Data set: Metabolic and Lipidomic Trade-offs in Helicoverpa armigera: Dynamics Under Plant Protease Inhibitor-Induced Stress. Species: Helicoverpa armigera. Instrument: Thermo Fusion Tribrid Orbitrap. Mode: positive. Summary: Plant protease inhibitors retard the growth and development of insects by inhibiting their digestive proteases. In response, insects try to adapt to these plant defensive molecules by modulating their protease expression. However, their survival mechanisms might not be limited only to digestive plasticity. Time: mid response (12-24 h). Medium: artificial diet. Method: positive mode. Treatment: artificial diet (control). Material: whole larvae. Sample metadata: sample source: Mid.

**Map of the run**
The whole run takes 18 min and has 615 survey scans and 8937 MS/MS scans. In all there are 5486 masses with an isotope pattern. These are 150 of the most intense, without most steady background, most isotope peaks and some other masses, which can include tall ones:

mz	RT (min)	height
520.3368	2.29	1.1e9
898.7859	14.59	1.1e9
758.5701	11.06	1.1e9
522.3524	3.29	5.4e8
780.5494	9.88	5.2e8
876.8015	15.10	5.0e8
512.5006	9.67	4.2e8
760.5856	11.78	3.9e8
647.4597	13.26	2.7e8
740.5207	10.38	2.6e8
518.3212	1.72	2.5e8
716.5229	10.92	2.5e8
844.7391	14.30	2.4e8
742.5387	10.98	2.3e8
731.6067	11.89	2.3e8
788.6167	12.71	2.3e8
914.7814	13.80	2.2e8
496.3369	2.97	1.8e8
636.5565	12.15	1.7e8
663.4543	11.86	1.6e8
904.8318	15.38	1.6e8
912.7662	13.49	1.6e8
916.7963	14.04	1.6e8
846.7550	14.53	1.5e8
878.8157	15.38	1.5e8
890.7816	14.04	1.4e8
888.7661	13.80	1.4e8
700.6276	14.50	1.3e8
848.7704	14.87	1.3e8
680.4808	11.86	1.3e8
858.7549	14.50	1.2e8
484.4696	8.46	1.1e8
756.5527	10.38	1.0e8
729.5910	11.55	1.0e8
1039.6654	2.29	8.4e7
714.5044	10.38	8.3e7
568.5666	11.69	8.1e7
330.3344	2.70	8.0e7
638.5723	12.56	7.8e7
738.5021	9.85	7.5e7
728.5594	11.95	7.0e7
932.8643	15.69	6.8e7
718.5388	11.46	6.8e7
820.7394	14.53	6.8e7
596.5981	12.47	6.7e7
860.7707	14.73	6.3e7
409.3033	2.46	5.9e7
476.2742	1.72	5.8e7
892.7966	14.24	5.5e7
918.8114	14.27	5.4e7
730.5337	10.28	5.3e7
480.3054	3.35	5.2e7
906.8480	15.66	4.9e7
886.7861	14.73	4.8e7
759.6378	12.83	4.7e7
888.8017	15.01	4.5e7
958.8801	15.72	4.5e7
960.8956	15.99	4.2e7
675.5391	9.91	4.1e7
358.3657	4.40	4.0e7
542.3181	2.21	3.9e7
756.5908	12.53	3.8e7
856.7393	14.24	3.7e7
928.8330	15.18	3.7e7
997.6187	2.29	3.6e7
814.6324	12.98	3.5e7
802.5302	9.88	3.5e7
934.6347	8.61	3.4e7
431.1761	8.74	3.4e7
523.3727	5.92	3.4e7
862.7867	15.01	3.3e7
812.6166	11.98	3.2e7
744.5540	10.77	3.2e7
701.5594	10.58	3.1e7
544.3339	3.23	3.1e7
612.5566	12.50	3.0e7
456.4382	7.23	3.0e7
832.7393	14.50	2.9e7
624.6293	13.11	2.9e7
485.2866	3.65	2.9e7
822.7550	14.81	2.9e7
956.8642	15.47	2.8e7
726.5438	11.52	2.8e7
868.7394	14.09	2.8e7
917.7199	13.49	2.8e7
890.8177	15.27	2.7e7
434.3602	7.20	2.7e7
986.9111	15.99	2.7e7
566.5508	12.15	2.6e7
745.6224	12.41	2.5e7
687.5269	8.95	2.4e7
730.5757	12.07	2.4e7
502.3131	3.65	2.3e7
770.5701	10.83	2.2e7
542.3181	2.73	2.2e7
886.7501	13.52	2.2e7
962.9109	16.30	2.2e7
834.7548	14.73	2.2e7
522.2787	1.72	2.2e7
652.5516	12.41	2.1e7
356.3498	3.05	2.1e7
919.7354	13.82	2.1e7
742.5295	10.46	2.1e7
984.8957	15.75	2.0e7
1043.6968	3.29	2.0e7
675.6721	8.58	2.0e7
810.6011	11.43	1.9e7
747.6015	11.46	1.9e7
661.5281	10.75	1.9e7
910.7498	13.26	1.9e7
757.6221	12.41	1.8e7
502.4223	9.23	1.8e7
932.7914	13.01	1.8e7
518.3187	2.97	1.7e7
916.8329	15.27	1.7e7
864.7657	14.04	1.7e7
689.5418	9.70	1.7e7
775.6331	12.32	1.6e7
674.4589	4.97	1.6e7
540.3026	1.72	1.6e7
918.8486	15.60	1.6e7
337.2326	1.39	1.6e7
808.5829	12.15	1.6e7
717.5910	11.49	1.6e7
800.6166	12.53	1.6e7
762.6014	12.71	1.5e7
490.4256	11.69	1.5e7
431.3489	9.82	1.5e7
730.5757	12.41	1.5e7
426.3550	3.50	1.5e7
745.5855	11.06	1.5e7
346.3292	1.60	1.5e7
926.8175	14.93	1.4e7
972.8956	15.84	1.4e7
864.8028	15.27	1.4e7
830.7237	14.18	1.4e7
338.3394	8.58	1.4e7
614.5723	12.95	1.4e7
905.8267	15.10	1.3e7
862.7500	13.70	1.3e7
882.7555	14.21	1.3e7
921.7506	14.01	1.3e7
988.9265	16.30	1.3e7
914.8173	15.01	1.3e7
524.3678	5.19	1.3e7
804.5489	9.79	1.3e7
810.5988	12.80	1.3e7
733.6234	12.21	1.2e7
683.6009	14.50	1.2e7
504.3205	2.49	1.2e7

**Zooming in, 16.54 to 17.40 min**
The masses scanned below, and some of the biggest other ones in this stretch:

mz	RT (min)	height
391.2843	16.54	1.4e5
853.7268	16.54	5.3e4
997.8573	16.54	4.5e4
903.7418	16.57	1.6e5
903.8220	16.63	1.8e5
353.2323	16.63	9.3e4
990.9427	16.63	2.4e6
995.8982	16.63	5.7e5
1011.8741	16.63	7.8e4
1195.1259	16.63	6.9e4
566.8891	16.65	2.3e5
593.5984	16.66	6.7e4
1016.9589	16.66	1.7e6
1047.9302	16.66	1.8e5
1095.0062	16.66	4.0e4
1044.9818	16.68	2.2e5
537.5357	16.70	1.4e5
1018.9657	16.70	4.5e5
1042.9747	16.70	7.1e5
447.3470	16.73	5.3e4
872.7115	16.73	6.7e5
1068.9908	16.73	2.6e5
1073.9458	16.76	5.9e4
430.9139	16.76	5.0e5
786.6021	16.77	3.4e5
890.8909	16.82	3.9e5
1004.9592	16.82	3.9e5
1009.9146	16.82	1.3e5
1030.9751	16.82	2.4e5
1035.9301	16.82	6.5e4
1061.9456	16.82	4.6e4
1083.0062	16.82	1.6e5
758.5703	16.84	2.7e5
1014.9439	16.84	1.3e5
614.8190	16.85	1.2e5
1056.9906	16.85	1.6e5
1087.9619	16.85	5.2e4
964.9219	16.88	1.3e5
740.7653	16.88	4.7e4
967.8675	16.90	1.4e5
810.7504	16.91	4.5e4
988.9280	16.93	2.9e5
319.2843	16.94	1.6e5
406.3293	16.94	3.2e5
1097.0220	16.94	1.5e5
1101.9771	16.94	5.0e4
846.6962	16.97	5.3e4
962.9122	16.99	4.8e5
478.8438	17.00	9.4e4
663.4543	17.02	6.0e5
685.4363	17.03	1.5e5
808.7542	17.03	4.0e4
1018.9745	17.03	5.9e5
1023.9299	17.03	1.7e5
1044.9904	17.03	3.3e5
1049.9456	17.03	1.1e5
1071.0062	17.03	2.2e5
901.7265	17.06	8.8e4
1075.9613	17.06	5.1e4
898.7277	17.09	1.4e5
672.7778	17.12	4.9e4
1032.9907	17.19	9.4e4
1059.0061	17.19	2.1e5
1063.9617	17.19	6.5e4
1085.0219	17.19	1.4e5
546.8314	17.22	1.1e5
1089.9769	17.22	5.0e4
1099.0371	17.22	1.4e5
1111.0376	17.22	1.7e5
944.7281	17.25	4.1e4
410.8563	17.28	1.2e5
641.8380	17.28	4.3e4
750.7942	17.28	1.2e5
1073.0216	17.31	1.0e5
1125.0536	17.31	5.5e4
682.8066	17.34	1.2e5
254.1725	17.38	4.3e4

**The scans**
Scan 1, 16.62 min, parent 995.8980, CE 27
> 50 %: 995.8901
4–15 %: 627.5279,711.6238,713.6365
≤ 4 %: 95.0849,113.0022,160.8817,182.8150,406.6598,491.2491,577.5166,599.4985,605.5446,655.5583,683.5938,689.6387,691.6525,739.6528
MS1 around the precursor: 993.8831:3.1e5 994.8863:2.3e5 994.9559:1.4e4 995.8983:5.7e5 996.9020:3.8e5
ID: Tentative composition C63H120NaO6+.
Annotated peaks:
- 995.8901: C63H120NaO6+ (precursor)
- 739.6528: C47H88NaO4+
- 711.6238: C45H84NaO4+
- 683.5938: C43H80NaO4+
- 655.5583: C41H76NaO4+
- 627.5279: C39H72NaO4+
- 599.4985: C37H68NaO4+
- 95.0849: C7H11+

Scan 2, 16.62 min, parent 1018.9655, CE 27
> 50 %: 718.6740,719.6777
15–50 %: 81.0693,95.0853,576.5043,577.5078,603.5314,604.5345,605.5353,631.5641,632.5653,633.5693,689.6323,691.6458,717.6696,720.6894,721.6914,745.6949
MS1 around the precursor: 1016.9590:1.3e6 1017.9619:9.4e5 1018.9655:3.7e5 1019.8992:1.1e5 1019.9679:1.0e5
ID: Composition C65H126NO6+; not identified further. (p = 0.91) Class: Glycerolipids. The selected precursor is its M+2 isotope peak.

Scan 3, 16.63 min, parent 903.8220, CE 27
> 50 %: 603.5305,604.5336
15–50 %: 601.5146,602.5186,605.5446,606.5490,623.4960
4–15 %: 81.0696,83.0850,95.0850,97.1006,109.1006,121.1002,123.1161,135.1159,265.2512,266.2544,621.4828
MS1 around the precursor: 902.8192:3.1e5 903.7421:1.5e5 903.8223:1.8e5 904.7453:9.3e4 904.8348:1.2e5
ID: Composition C57H108NO6+; not identified further. The selected precursor is its M+1 isotope peak.

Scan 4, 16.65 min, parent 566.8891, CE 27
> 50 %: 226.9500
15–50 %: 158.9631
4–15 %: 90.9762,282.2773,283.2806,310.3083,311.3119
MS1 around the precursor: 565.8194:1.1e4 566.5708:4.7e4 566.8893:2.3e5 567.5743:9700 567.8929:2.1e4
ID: Likely salt cluster ion. (p = 0.82)

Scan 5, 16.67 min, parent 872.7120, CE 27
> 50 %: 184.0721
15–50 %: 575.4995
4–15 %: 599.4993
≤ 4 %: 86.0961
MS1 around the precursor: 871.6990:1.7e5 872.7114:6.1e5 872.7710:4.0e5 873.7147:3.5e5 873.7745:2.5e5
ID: PC 42:1, C50H98NO8P, [M+H]+; phosphatidylcholine by its class-specific fragments.
Annotated peaks:
- 575.4995: C37H67O4+
- 184.0721: C5H15NO4P+

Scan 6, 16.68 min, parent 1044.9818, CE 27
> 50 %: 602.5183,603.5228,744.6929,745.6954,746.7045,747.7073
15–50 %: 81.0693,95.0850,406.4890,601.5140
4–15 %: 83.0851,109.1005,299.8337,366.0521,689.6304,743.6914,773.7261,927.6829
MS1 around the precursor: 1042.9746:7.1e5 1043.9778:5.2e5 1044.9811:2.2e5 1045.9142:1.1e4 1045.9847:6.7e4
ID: Composition C67H128NO6+; not identified further. The selected precursor is its M+2 isotope peak. (p = 0.94)

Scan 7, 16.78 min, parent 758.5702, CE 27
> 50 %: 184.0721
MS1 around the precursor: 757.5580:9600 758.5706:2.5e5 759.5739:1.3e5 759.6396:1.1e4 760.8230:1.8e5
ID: Lipid PC 34:2 (C42H80NO8P, [M+H]+); chains and positions are not fixed. (p = 0.99).
Annotated peaks:
- 184.0721: C5H15NO4P+

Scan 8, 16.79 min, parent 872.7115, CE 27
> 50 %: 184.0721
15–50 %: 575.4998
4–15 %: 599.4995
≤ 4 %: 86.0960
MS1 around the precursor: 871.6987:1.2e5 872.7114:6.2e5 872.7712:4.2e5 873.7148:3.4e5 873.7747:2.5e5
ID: phosphatidylcholine; PC 42:1; C50H98NO8P; [M+H]+.
Annotated peaks:
- 575.4998: C37H67O4+
- 184.0721: C5H15NO4P+

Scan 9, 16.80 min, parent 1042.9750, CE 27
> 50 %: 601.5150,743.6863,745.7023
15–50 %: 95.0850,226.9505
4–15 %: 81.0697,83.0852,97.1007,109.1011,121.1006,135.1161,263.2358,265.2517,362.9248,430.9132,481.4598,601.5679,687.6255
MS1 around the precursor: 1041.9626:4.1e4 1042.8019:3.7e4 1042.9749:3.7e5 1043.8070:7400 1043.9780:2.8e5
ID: C67H128NO6+; most likely C67H124O6 as [M+NH4]+. No structure assigned. (p = 0.98).
Annotated peaks:
- 745.7023: C49H93O4+
- 743.6863: C49H91O4+
- 687.6255: C45H83O4+
- 601.5150: C39H69O4+
- 481.4598: C31H61O3+
- 265.2517: C18H33O+
- 263.2358: C18H31O+
- 135.1161: C10H15+
- 121.1006: C9H13+
- 109.1011: C8H13+
- 97.1007: C7H13+
- 95.0850: C7H11+
- 83.0852: C6H11+
- 81.0697: C6H9+

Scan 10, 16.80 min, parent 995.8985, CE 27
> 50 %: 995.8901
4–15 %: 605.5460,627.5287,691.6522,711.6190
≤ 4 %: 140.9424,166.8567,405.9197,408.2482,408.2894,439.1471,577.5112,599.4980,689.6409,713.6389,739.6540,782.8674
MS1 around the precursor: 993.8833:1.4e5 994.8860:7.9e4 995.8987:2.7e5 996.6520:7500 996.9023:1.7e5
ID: Tentative composition C63H120NaO6+.
Annotated peaks:
- 995.8901: C63H120NaO6+ (precursor)
- 739.6540: C47H88NaO4+
- 711.6190: C45H84NaO4+
- 627.5287: C39H72NaO4+
- 599.4980: C37H68NaO4+
- 577.5112: C35H70NaO4+

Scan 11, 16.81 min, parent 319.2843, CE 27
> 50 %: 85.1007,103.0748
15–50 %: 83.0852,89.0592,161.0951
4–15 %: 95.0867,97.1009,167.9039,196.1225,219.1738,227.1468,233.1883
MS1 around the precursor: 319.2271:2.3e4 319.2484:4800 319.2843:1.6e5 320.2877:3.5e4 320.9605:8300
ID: C18H39O4+; most likely C18H38O4 as [M+H]+. No structure assigned. (p = 0.93).
Structure candidates for C18H38O4 [M+H]+, most likely first:
- 11% 1-[2-[2-(2-methoxyethoxy)ethoxy]ethoxy]undecane, CCCCCCCCCCCOCCOCCOCCOC
- 89% something else
Annotated peaks:
- 103.0748: C5H11O2+
- 97.1009: C7H13+
- 85.1007: C6H13+
- 83.0852: C6H11+

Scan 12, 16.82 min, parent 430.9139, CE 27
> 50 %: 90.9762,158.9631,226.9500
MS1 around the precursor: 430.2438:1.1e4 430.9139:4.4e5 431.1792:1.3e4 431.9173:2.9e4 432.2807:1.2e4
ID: Likely salt cluster ion. (p = 0.80)

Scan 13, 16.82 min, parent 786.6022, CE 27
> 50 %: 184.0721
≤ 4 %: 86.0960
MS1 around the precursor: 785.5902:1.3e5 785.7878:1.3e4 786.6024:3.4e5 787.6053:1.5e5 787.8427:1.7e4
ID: Composition C44H85NO8P+; not identified further. (p = 1.00).
Annotated peaks:
- 184.0721: C5H15NO4P+

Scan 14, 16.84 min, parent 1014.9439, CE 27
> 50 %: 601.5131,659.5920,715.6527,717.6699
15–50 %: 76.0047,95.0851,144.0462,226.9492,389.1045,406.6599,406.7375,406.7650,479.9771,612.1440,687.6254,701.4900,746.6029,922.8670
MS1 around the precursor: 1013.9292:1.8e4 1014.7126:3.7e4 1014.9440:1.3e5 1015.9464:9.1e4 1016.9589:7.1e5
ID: triacylglycerol; TG 62:3; C65H120O6; [M+NH4]+.
Annotated peaks:
- 922.8670: C62H114O4+•
- 717.6699: C47H89O4+
- 715.6527: C47H87O4+
- 687.6254: C45H83O4+
- 659.5920: C43H79O4+
- 601.5131: C39H69O4+
- 95.0851: C7H11+

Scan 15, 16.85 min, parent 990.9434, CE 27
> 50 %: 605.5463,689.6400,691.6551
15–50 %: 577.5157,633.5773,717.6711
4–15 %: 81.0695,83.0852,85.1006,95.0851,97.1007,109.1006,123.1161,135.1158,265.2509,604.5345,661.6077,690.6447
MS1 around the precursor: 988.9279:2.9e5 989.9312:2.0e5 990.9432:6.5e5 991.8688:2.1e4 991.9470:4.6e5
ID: This mass peaks at the same time as that of scan 1, and together they fit one molecule, C63H120O6, as [M+Na]+ there and [M+NH4]+ here. [M+NH4]+ of TG 60:1, C63H120O6 (rule-based lipid annotation).
Annotated peaks:
- 717.6711: C47H89O4+
- 691.6551: C45H87O4+
- 689.6400: C45H85O4+
- 661.6077: C43H81O4+
- 633.5773: C41H77O4+
- 605.5463: C39H73O4+
- 577.5157: C37H69O4+
- 265.2509: C18H33O+
- 135.1158: C10H15+
- 123.1161: C9H15+
- 109.1006: C8H13+
- 97.1007: C7H13+
- 95.0851: C7H11+
- 85.1006: C6H13+
- 83.0852: C6H11+
- 81.0695: C6H9+

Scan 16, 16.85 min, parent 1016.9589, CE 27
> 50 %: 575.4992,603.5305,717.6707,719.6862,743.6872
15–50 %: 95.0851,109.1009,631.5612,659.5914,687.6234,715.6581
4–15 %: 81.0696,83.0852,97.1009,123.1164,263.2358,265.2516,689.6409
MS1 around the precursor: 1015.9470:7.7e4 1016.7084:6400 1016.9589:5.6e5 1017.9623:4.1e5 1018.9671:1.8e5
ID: Lipid: TG 62:2 (C65H122O6, [M+NH4]+).
Annotated peaks:
- 743.6872: C49H91O4+
- 719.6862: C47H91O4+
- 717.6707: C47H89O4+
- 715.6581: C47H87O4+
- 689.6409: C45H85O4+
- 687.6234: C45H83O4+
- 659.5914: C43H79O4+
- 631.5612: C41H75O4+
- 603.5305: C39H71O4+
- 575.4992: C37H67O4+
- 265.2516: C18H33O+
- 263.2358: C18H31O+
- 123.1164: C9H15+
- 109.1009: C8H13+
- 97.1009: C7H13+
- 95.0851: C7H11+
- 83.0852: C6H11+
- 81.0696: C6H9+

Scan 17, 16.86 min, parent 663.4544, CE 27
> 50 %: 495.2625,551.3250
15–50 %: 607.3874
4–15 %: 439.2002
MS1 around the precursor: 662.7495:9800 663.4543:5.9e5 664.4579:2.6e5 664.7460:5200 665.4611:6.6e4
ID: Neutral formula C42H63O4P ([M+H]+); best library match Tris(2,4-di-tert-butylphenyl)phosphate, SMILES CC(C)(C)c1ccc(OP(=O)(Oc2ccc(C(C)(C)C)cc2C(C)(C)C)Oc2ccc(C(C)(C)C)cc2C(C)(C)C)c(C(C)(C)C)c1.
Annotated peaks:
- 607.3874: C38H56O4P+
- 551.3250: C34H48O4P+
- 495.2625: C30H40O4P+
- 439.2002: C26H32O4P+

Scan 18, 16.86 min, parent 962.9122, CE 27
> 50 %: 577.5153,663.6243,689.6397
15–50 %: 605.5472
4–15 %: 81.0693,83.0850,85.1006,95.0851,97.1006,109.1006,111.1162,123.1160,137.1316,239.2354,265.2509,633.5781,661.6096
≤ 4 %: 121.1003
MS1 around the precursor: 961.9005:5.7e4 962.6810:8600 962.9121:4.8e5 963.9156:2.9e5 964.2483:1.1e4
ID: Lipid: TG 58:1 (C61H116O6, [M+NH4]+).
Annotated peaks:
- 689.6397: C45H85O4+
- 663.6243: C43H83O4+
- 661.6096: C43H81O4+
- 633.5781: C41H77O4+
- 605.5472: C39H73O4+
- 577.5153: C37H69O4+
- 265.2509: C18H33O+
- 239.2354: C16H31O+
- 137.1316: C10H17+
- 123.1160: C9H15+
- 111.1162: C8H15+
- 109.1006: C8H13+
- 97.1006: C7H13+
- 95.0851: C7H11+
- 85.1006: C6H13+
- 83.0850: C6H11+
- 81.0693: C6H9+

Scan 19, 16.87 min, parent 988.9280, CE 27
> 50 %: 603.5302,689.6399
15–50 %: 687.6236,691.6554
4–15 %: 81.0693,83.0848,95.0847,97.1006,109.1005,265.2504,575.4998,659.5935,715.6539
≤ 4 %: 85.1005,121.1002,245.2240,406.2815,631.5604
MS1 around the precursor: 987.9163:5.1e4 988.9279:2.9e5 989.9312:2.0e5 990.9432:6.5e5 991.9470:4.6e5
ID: Level 3: TG 60:2 | C63H118O6 | [M+NH4]+. Only the total of carbons and double bonds is known.
Annotated peaks:
- 715.6539: C47H87O4+
- 691.6554: C45H87O4+
- 689.6399: C45H85O4+
- 687.6236: C45H83O4+
- 659.5935: C43H79O4+
- 603.5302: C39H71O4+
- 575.4998: C37H67O4+
- 265.2504: C18H33O+
- 109.1005: C8H13+
- 97.1006: C7H13+
- 95.0847: C7H11+
- 83.0848: C6H11+
- 81.0693: C6H9+

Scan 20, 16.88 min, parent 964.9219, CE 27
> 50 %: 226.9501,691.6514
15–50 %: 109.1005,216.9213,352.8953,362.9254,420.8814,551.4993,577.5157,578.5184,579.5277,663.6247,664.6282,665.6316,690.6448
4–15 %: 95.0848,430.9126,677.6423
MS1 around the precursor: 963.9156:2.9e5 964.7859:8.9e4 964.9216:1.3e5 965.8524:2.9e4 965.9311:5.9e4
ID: Level 4: C61H122NO6+.
Annotated peaks:
- 691.6514: C45H87O4+
- 677.6423: C44H85O4+
- 663.6247: C43H83O4+
- 579.5277: C37H71O4+
- 551.4993: C35H67O4+
- 109.1005: C8H13+
- 95.0848: C7H11+

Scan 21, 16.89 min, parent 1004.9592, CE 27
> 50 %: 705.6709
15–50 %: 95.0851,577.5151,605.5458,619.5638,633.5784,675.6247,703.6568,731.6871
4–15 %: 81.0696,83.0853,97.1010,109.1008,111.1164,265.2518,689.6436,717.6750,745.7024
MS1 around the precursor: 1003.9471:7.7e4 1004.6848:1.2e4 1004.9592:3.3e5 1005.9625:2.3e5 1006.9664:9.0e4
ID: triacylglycerol; TG 61:1; C64H122O6; [M+NH4]+.
Annotated peaks:
- 745.7024: C49H93O4+
- 731.6871: C48H91O4+
- 717.6750: C47H89O4+
- 705.6709: C46H89O4+
- 703.6568: C46H87O4+
- 689.6436: C45H85O4+
- 675.6247: C44H83O4+
- 633.5784: C41H77O4+
- 619.5638: C40H75O4+
- 605.5458: C39H73O4+
- 577.5151: C37H69O4+
- 265.2518: C18H33O+
- 111.1164: C8H15+
- 109.1008: C8H13+
- 97.1010: C7H13+
- 95.0851: C7H11+
- 83.0853: C6H11+
- 81.0696: C6H9+

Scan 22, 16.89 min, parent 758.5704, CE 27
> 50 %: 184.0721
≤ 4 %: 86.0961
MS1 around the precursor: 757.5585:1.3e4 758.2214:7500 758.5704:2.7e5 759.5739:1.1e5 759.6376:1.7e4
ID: Lipid PC 34:2 (C42H80NO8P, [M+H]+); chains and positions are not fixed. (p = 0.99).
Annotated peaks:
- 184.0721: C5H15NO4P+

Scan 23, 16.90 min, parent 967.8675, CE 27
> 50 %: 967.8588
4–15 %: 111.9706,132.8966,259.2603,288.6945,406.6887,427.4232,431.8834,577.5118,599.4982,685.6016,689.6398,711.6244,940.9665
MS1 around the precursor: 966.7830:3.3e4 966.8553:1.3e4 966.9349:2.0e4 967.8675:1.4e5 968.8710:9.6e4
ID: Tentative composition C61H116NaO6+.
Annotated peaks:
- 967.8588: C61H116NaO6+ (precursor)
- 711.6244: C45H84NaO4+
- 685.6016: C43H82NaO4+
- 599.4982: C37H68NaO4+
- 259.2603: C16H35O2+

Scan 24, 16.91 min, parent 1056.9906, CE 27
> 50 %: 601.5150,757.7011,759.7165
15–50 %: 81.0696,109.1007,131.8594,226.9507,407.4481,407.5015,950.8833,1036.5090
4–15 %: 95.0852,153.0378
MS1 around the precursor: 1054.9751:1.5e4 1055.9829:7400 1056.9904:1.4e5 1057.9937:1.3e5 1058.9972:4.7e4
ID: Composition C68H130NO6+; not identified further. (p = 0.99). Class: Glycerolipids.
Annotated peaks:
- 759.7165: C50H95O4+
- 757.7011: C50H93O4+
- 601.5150: C39H69O4+
- 153.0378: C4H9O6+
- 109.1007: C8H13+
- 95.0852: C7H11+
- 81.0696: C6H9+

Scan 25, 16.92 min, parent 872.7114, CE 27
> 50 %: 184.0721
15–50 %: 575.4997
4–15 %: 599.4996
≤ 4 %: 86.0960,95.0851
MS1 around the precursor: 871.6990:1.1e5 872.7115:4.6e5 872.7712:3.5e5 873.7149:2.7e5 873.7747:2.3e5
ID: Lipid: PC 42:1 (C50H98NO8P, [M+H]+).
Annotated peaks:
- 575.4997: C37H67O4+
- 184.0721: C5H15NO4P+

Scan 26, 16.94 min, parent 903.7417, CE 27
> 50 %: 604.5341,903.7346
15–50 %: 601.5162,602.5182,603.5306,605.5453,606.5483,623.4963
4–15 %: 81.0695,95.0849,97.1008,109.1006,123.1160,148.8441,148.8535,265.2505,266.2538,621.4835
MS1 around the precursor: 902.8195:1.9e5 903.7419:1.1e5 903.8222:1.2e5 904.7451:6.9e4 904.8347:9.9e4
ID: C57H100NaO6+; most likely C57H100O6 as [M+Na]+. No structure assigned. (p = 0.91).
Annotated peaks:
- 903.7346: C57H100NaO6+ (precursor)
- 123.1160: C9H15+
- 109.1006: C8H13+
- 97.1008: C7H13+
- 95.0849: C7H11+
- 81.0695: C6H9+

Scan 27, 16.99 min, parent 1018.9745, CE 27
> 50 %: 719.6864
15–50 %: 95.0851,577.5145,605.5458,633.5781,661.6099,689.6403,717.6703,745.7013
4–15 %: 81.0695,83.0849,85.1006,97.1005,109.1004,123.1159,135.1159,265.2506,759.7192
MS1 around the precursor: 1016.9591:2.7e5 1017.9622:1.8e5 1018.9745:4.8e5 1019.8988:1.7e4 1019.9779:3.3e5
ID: [M+NH4]+ of TG 62:1, C65H124O6 (rule-based lipid annotation).
Annotated peaks:
- 759.7192: C50H95O4+
- 745.7013: C49H93O4+
- 719.6864: C47H91O4+
- 717.6703: C47H89O4+
- 689.6403: C45H85O4+
- 661.6099: C43H81O4+
- 633.5781: C41H77O4+
- 605.5458: C39H73O4+
- 577.5145: C37H69O4+
- 265.2506: C18H33O+
- 135.1159: C10H15+
- 123.1159: C9H15+
- 109.1004: C8H13+
- 97.1005: C7H13+
- 95.0851: C7H11+
- 85.1006: C6H13+
- 83.0849: C6H11+
- 81.0695: C6H9+

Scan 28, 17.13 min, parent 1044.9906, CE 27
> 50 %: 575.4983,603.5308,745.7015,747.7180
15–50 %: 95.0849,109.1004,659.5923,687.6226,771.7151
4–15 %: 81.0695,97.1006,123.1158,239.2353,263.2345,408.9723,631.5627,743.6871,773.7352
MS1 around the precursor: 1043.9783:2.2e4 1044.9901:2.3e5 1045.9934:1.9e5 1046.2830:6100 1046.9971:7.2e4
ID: Tentative composition C67H130NO6+.
Annotated peaks:
- 773.7352: C51H97O4+
- 771.7151: C51H95O4+
- 747.7180: C49H95O4+
- 745.7015: C49H93O4+
- 743.6871: C49H91O4+
- 687.6226: C45H83O4+
- 659.5923: C43H79O4+
- 631.5627: C41H75O4+
- 603.5308: C39H71O4+
- 575.4983: C37H67O4+
- 263.2345: C18H31O+
- 239.2353: C16H31O+
- 123.1158: C9H15+
- 109.1004: C8H13+
- 97.1006: C7H13+
- 95.0849: C7H11+
- 81.0695: C6H9+

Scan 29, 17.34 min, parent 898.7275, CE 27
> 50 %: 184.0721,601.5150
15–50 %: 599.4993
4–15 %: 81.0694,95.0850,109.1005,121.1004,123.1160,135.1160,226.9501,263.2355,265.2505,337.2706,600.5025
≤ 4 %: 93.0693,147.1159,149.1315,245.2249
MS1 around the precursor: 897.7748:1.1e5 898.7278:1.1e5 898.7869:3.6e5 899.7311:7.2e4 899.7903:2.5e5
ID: A weak lead: PC 44:2, C52H100NO8P, [M+H]+. This spectrum alone may not be enough to confirm it. (p = 0.56) The spectrum may be mixed.
Annotated peaks:
- 601.5150: C39H69O4+
- 337.2706: C21H37O3+
- 265.2505: C18H33O+
- 263.2355: C18H31O+
- 184.0721: C5H15NO4P+
- 135.1160: C10H15+
- 123.1160: C9H15+
- 121.1004: C9H13+
- 109.1005: C8H13+
- 95.0850: C7H11+
- 81.0694: C6H9+

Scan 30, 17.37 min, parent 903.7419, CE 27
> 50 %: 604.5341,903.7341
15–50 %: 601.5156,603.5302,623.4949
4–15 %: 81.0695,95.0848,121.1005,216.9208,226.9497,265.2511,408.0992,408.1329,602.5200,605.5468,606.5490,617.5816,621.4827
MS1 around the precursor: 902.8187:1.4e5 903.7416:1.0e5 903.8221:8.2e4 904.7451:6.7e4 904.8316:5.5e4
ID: C57H100NaO6+; most likely C57H100O6 as [M+Na]+. No structure assigned. (p = 0.86). Class: Glycerolipids. This scan alone may not settle the call.
Annotated peaks:
- 903.7341: C57H100NaO6+ (precursor)
- 623.4949: C39H68NaO4+
- 265.2511: C18H33O+
- 121.1005: C9H13+
- 95.0848: C7H11+
- 81.0695: C6H9+

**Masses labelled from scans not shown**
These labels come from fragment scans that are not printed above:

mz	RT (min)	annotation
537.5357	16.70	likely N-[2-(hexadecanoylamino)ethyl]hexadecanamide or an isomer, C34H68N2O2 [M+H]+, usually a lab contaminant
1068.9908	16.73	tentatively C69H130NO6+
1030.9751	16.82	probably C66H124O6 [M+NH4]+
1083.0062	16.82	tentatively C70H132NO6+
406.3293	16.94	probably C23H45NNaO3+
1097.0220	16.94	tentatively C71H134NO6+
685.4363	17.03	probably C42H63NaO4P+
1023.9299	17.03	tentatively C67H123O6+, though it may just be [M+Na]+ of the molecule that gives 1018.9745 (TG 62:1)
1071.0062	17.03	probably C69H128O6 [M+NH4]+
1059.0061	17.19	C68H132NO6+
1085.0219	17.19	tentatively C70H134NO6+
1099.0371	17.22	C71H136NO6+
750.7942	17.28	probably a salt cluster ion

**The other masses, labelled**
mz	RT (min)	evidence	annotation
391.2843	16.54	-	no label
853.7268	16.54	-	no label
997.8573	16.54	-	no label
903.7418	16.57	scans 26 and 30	probably C57H100O6 [M+Na]+
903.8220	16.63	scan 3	perhaps an isotope peak of C57H108NO6+
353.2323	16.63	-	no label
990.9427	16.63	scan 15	TG 60:1, C63H120O6 [M+NH4]+
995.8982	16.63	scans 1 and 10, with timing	probably [M+Na]+ of the molecule that gives 990.9427 (TG 60:1)
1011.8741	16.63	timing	probably [M+K]+ of the molecule that gives 990.9427 (TG 60:1)
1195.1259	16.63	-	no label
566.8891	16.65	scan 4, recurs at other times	probably a salt cluster ion (perhaps background, or a peak's tail)
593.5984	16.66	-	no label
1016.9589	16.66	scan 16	TG 62:2, C65H122O6 [M+NH4]+
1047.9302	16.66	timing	probably [M+Na]+ of the molecule that gives 1042.9747 (C67H124O6)
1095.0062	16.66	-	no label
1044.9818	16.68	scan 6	perhaps an isotope peak of C67H128NO6+
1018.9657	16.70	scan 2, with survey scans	probably an isotope peak of 1016.9589
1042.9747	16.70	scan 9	probably C67H124O6 [M+NH4]+
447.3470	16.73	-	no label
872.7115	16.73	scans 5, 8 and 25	PC 42:1, C50H98NO8P [M+H]+
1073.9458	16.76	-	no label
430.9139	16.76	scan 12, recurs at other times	probably a salt cluster ion (perhaps background, or a peak's tail)
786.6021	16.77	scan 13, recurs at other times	C44H85NO8P+ (perhaps background, or a peak's tail)
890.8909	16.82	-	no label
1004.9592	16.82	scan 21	TG 61:1, C64H122O6 [M+NH4]+
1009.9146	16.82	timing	probably [M+Na]+ of the molecule that gives 1004.9592 (TG 61:1)
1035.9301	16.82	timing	probably [M+Na]+ of the molecule that gives 1030.9751 (C66H124O6)
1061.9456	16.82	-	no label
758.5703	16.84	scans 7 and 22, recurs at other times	PC 34:2, C42H80NO8P [M+H]+ (perhaps background, or a peak's tail)
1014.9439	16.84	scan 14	TG 62:3, C65H120O6 [M+NH4]+
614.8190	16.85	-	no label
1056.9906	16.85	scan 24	C68H130NO6+
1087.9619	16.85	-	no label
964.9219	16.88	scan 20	C61H122NO6+
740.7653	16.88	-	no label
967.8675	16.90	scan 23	tentatively C61H116NaO6+
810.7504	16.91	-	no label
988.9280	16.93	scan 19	TG 60:2, C63H118O6 [M+NH4]+
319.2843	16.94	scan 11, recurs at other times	probably C18H38O4 [M+H]+ (perhaps background, or a peak's tail)
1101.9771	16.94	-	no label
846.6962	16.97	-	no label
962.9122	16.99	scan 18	TG 58:1, C61H116O6 [M+NH4]+
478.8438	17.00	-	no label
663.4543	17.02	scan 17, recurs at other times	putatively Tris(2,4-di-tert-butylphenyl)phosphate, C42H63O4P [M+H]+, usually a lab contaminant (perhaps background, or a peak's tail)
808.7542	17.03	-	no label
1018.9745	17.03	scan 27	TG 62:1, C65H124O6 [M+NH4]+
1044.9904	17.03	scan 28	tentatively C67H130NO6+
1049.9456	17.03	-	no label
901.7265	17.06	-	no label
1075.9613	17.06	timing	probably [M+Na]+ of the molecule that gives 1071.0062 (C69H128O6)
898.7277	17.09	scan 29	tentatively PC 44:2, C52H100NO8P [M+H]+ (the spectrum may be mixed)
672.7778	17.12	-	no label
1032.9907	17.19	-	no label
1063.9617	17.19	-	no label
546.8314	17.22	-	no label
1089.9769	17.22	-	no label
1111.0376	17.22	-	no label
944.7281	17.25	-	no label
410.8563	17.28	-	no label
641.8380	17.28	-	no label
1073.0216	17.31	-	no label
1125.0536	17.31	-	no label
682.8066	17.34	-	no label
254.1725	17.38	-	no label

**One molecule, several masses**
- At 16.63 min, 3 masses probably come from one molecule, TG 60:1 (C63H120O6): 990.9427 [M+NH4]+, 995.8982 [M+Na]+ and 1011.8741 [M+K]+.
- At 16.70 min, 2 masses probably come from one molecule, C67H124O6: 1042.9747 [M+NH4]+ and 1047.9302 [M+Na]+.
- At 16.82 min, 2 masses probably come from one molecule, TG 61:1 (C64H122O6): 1004.9592 [M+NH4]+ and 1009.9146 [M+Na]+.
- At 16.82 min, 2 masses probably come from one molecule, C66H124O6: 1030.9751 [M+NH4]+ and 1035.9301 [M+Na]+.
- At 17.03 min, 2 masses probably come from one molecule, C69H128O6: 1071.0062 [M+NH4]+ and 1075.9613 [M+Na]+.